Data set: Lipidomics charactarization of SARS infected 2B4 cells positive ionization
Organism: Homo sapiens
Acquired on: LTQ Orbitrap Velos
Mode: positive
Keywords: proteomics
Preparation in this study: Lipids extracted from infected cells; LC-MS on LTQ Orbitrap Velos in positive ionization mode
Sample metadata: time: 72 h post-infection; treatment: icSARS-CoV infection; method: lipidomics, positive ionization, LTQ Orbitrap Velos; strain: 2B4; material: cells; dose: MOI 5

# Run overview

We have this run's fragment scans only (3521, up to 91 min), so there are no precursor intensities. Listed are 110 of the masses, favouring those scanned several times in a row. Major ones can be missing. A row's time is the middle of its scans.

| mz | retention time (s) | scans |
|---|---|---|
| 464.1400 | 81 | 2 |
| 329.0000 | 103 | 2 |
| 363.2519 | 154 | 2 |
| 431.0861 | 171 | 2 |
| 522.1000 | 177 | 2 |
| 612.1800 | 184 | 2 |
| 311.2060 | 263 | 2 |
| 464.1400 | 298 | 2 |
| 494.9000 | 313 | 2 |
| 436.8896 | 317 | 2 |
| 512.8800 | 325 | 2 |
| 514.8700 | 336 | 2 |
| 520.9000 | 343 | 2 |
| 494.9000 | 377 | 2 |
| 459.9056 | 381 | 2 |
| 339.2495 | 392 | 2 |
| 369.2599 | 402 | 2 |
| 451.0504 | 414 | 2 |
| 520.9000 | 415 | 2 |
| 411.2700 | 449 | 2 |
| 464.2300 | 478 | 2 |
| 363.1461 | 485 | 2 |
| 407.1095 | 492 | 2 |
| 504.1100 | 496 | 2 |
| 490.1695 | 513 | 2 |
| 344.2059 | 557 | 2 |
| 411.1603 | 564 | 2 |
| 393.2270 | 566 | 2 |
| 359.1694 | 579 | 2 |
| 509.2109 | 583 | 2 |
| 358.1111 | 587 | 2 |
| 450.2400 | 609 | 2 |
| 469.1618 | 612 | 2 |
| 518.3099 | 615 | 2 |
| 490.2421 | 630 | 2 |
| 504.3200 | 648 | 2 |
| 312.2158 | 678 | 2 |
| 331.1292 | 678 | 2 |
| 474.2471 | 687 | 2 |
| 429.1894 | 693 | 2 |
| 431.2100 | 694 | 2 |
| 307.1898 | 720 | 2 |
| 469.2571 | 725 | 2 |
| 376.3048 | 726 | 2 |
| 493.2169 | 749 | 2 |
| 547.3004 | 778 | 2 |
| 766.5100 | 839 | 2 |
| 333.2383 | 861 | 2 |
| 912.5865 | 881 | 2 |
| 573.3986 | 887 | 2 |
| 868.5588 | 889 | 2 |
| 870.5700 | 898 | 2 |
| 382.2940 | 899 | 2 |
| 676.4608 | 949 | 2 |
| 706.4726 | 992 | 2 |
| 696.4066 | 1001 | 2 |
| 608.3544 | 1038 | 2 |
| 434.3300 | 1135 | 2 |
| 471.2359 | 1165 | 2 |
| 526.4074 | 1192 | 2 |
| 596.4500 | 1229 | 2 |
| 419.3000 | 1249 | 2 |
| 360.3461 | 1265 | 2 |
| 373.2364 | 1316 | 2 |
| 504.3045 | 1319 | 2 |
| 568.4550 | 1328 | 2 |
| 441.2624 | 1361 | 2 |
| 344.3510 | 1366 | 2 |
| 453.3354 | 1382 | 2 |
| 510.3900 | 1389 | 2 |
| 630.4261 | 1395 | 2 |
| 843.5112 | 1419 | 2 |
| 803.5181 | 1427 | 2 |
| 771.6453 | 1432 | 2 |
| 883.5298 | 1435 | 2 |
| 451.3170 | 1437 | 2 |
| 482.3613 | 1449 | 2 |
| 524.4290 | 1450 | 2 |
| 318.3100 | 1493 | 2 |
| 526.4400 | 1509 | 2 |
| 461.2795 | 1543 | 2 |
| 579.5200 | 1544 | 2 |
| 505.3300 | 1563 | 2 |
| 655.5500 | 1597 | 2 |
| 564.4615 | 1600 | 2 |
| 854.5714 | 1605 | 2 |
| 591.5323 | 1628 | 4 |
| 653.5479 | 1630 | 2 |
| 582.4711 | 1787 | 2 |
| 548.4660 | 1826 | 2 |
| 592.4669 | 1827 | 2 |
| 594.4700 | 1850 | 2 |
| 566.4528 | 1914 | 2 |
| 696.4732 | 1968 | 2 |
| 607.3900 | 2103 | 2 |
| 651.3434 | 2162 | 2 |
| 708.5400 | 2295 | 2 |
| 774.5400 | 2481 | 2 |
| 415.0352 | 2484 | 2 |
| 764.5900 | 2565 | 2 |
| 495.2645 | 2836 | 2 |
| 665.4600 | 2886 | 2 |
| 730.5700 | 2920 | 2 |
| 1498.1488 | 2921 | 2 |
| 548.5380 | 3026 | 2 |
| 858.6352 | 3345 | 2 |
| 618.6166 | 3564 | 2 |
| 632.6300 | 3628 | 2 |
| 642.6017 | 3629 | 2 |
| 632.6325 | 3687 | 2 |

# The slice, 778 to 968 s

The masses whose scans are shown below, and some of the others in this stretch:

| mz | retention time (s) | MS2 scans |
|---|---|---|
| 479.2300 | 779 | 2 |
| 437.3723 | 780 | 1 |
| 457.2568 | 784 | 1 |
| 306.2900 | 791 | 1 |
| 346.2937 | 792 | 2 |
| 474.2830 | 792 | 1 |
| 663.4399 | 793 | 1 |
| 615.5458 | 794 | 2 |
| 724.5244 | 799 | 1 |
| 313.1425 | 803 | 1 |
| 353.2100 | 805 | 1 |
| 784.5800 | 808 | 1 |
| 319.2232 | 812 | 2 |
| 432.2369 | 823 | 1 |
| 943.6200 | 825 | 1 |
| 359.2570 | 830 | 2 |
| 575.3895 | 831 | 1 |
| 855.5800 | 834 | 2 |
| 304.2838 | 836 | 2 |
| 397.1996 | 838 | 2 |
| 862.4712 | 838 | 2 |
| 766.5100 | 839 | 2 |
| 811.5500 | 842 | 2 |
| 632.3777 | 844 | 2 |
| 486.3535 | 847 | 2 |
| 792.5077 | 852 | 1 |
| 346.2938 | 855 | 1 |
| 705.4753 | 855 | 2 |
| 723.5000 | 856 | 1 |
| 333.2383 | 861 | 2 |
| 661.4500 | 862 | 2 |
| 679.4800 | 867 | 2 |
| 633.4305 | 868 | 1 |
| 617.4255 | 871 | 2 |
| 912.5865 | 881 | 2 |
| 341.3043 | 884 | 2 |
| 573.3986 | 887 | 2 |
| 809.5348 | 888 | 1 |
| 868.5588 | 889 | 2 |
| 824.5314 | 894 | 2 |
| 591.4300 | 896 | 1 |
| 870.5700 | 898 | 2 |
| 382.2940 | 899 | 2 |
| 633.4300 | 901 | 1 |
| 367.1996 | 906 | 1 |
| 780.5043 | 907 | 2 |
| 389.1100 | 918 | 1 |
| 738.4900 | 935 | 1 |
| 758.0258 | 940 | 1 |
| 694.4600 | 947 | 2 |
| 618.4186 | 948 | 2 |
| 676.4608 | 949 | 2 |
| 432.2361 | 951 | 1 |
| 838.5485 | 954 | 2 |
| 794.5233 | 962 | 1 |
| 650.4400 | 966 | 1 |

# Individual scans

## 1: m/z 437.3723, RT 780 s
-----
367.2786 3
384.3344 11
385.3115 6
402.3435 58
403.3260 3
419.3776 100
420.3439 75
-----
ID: Ion formula probably C26H49N2O3+. This scan alone may not settle the call. Some main peaks are unassigned, so the spectrum may be mixed.

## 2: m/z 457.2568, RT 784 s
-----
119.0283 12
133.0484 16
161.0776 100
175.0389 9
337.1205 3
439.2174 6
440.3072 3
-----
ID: Ion formula probably C27H37O6+. This scan alone may not settle the call. Some main peaks are unassigned, so the spectrum may be mixed.

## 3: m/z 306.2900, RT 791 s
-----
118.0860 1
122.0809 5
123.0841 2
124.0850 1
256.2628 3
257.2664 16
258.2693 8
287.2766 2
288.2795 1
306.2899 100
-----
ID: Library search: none. Formula: undetermined.

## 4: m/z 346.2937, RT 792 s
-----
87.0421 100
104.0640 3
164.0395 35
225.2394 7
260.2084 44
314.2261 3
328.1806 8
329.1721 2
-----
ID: Ion formula C19H40NO4+; adduct and structure open. This scan alone may not settle the call. Some main peaks are unassigned, so the spectrum may be mixed.

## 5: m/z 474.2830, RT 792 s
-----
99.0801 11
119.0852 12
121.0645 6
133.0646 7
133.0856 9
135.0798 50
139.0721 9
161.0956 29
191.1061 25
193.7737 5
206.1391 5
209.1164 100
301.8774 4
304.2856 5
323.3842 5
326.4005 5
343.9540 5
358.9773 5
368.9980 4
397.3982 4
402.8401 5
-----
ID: Likely formula C27H36O6 ([M+NH4]+, ion C27H40NO6+).
Peak assignments: 99.0801: C6H11O+; 119.0852: C9H11+; 121.0645: C8H9O+; 133.0646: C9H9O+; 135.0798: C9H11O+; 161.0956: C11H13O+; 191.1061: C12H15O2+; 206.1391: C9H20NO4+; 209.1164: C12H17O3+

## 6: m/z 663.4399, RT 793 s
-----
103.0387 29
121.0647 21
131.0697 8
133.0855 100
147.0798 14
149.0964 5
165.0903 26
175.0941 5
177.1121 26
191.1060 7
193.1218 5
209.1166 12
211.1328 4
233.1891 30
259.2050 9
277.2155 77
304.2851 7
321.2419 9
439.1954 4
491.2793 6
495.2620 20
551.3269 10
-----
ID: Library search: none. Formula: undetermined. Low-mass fragments fit 149.0964 C10H13O+, 121.0647 C8H9O+, 103.0387 C4H7O3+.

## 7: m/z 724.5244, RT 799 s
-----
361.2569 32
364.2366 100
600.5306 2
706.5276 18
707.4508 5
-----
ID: Ion formula probably C41H75NO7P+. Class: Glycerophospholipids. This scan alone may not settle the call.

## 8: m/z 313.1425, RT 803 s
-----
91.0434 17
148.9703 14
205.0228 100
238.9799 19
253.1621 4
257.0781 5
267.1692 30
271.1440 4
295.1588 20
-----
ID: Ion formula C19H21O4+; adduct and structure open. This scan alone may not settle the call. Some main peaks are unassigned, so the spectrum may be mixed.

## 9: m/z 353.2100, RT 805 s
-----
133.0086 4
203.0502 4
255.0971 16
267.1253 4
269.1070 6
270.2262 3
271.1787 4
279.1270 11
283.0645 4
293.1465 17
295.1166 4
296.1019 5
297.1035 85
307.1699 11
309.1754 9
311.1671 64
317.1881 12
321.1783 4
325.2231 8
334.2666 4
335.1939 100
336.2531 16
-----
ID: Ion formula probably C23H29O3+. This scan alone may not settle the call. Some main peaks are unassigned, so the spectrum may be mixed.

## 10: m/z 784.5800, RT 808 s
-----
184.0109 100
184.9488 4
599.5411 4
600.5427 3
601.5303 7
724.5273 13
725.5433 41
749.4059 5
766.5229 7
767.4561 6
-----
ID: Ion formula probably C42H84NNaO8P+. Another ion of the same compound would help confirm this.

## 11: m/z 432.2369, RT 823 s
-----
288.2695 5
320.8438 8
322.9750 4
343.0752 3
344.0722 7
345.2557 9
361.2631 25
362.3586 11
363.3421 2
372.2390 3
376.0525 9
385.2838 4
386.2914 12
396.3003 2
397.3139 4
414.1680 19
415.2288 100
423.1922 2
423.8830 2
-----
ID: Ion formula probably C24H34NO6+. This scan alone may not settle the call. Some main peaks are unassigned, so the spectrum may be mixed.

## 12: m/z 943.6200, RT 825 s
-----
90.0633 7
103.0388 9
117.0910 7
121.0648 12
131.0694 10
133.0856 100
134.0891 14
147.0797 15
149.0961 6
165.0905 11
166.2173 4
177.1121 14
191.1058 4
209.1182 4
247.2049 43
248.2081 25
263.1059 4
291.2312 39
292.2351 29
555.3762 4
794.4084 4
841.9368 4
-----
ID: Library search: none. Formula: undetermined. Low-mass fragments fit 149.0961 C10H13O+, 121.0648 C8H9O+, 117.0910 C6H13O2+, 103.0388 C4H7O3+.

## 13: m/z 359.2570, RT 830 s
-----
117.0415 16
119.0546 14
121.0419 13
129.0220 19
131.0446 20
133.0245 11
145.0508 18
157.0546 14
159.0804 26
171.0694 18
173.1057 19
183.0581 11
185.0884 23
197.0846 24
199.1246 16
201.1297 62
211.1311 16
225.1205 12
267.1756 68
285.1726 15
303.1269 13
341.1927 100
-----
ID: Ion formula C23H35O3+; adduct and structure open. This scan alone may not settle the call. Some main peaks are unassigned, so the spectrum may be mixed.

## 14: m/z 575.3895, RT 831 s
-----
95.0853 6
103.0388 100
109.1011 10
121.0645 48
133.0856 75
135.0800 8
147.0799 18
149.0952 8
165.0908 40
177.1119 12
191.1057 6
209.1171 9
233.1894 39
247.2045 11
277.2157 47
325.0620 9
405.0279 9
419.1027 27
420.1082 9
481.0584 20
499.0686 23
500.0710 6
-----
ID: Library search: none. Tentative formulas, best first: C29H55N2O9+, score 0.09. Low-mass fragments fit 109.1011 C8H13+, 103.0388 C4H7O3+, 95.0853 C7H11+.

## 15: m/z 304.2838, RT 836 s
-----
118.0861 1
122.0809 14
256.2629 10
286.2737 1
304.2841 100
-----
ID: [M+H]+ of C17H37NO3; a weak lead is N,N-bis(2-hydroxyethyl)tridecan-1-amine oxide, CCCCCCCCCCCCC[N+]([O-])(CCO)CCO or something close to it.
Candidates for C17H37NO3 [M+H]+, with the chance of each: N,N-bis(2-hydroxyethyl)tridecan-1-amine oxide, CCCCCCCCCCCCC[N+]([O-])(CCO)CCO, p=0.39; something else, p=0.61
Peak assignments: 118.0861: C5H12NO2+; 122.0809: C4H12NO3+; 256.2629: C16H34NO+ (CH4O2 lost); 286.2737: C17H36NO2+ (H2O lost); 304.2841: C17H38NO3+ precursor

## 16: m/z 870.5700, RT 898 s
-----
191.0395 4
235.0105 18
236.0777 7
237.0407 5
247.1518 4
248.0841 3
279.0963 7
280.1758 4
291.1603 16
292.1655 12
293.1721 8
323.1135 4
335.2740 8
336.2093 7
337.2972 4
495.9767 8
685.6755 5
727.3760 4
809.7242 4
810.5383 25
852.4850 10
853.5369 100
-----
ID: Ion formula probably C43H82NO16+. The selected precursor is its M+2 isotope peak.

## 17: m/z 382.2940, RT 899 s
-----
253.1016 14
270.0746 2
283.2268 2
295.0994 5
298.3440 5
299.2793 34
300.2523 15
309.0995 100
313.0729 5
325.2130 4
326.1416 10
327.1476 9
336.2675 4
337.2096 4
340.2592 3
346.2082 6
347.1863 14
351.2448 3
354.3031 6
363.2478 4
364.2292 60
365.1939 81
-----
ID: Ion formula probably C22H40NO4+. Some main peaks are unassigned, so the spectrum may be mixed.

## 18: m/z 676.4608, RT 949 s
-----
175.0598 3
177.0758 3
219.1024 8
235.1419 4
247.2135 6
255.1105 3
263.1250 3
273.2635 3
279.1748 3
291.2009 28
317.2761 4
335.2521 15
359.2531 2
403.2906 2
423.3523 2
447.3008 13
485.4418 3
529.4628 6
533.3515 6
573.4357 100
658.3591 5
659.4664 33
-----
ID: [M+NH4]+ of C35H62O11; a weak lead is CCCCCCCCCc1ccc(OCCOCCOCCOCCOCCOCCOCCOCCOCCOCC=O)cc1 or something close to it. This scan alone may not settle the call.
Peak assignments: 573.4357: C32H61O8+

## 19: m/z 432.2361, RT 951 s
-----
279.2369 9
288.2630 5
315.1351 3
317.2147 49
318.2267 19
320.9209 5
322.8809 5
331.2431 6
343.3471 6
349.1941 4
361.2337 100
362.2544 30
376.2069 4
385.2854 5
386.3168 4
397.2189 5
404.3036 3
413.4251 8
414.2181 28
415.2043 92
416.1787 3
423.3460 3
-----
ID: Ion formula probably C24H34NO6+. This scan alone may not settle the call.

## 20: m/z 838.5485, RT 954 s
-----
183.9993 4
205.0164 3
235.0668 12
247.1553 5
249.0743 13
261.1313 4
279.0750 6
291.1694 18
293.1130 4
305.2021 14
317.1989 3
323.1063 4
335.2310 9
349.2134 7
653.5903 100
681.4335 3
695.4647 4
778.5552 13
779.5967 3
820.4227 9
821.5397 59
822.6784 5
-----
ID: Ion formula probably C42H80NO15+. This scan alone may not settle the call.

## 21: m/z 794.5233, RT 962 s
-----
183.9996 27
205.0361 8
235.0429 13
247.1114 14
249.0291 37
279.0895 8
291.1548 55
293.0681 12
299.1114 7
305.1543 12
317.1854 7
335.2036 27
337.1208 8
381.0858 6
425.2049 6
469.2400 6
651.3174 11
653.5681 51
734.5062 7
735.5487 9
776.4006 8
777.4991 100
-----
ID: Ion formula C40H76NO14+; adduct and structure open. This scan alone may not settle the call.

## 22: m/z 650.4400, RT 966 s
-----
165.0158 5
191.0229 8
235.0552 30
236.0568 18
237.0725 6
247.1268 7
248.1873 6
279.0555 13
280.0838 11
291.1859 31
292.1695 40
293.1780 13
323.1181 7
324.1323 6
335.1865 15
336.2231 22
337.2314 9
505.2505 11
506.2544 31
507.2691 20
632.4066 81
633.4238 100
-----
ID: Ion formula probably C40H60NO6+. This scan alone may not settle the call.

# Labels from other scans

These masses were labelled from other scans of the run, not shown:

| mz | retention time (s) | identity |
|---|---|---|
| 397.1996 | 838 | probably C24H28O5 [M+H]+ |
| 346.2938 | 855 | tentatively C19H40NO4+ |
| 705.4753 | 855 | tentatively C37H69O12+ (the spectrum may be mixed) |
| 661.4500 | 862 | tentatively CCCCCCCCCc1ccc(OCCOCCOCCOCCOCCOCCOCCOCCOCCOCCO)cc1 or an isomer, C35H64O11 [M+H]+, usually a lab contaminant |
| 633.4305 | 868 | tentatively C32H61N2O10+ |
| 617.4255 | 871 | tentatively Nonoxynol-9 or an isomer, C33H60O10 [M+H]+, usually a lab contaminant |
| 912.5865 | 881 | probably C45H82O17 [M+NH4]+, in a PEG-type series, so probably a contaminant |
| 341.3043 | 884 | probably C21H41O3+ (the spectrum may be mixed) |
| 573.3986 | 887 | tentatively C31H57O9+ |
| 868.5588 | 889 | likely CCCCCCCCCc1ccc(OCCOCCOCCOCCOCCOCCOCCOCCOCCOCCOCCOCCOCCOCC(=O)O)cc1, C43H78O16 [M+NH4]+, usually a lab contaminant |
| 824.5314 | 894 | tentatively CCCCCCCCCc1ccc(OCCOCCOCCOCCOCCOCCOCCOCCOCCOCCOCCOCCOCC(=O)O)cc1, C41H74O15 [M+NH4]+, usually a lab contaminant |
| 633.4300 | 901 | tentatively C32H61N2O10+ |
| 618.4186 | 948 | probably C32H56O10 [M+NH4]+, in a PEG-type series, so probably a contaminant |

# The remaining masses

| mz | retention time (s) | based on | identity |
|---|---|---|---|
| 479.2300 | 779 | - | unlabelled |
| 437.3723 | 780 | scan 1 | tentatively C26H49N2O3+ (the spectrum may be mixed) |
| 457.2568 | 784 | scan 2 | tentatively C27H37O6+ (the spectrum may be mixed) |
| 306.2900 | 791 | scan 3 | unlabelled |
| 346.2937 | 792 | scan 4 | probably C19H40NO4+ (the spectrum may be mixed) |
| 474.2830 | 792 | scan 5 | probably C27H36O6 [M+NH4]+ |
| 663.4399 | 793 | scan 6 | unlabelled |
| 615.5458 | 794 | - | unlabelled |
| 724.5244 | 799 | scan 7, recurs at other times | tentatively C41H75NO7P+ (perhaps background, or a peak's tail) |
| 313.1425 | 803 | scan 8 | probably C19H21O4+ (the spectrum may be mixed) |
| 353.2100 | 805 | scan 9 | tentatively C23H29O3+ (the spectrum may be mixed) |
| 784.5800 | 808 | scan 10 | tentatively C42H84NNaO8P+ |
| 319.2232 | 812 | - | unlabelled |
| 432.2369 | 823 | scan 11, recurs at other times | tentatively C24H34NO6+ (the spectrum may be mixed) (perhaps background, or a peak's tail) |
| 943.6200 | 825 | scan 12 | unlabelled |
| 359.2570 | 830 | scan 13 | probably C23H35O3+ (the spectrum may be mixed) |
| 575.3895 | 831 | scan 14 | unlabelled |
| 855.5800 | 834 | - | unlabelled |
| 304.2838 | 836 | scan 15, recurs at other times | tentatively N,N-bis(2-hydroxyethyl)tridecan-1-amine oxide or an isomer, C17H37NO3 [M+H]+, usually a lab contaminant (perhaps background, or a peak's tail) |
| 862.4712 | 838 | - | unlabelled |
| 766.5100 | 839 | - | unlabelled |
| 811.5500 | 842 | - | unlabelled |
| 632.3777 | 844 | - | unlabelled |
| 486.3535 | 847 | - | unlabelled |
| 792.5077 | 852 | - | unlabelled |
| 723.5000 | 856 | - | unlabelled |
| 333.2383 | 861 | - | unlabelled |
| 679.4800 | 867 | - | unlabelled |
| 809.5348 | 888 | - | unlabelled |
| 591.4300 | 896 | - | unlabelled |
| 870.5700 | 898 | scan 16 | perhaps an isotope peak of C43H82NO16+ |
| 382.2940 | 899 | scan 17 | tentatively C22H40NO4+ (the spectrum may be mixed) |
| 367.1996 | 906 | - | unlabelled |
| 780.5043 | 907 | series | probably an ethoxylated polymer, in a series with steps of C2H4O |
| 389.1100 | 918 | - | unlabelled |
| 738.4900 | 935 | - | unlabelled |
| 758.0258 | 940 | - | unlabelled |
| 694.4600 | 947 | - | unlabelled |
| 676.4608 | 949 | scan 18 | tentatively CCCCCCCCCc1ccc(OCCOCCOCCOCCOCCOCCOCCOCCOCCOCC=O)cc1 or an isomer, C35H62O11 [M+NH4]+, usually a lab contaminant |
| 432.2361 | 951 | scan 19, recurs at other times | tentatively C24H34NO6+ (perhaps background, or a peak's tail) |
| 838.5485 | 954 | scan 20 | tentatively C42H80NO15+, in a PEG-type series, so probably a contaminant |
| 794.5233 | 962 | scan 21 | probably C40H76NO14+, in a PEG-type series, so probably a contaminant |
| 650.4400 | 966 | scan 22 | tentatively C40H60NO6+ |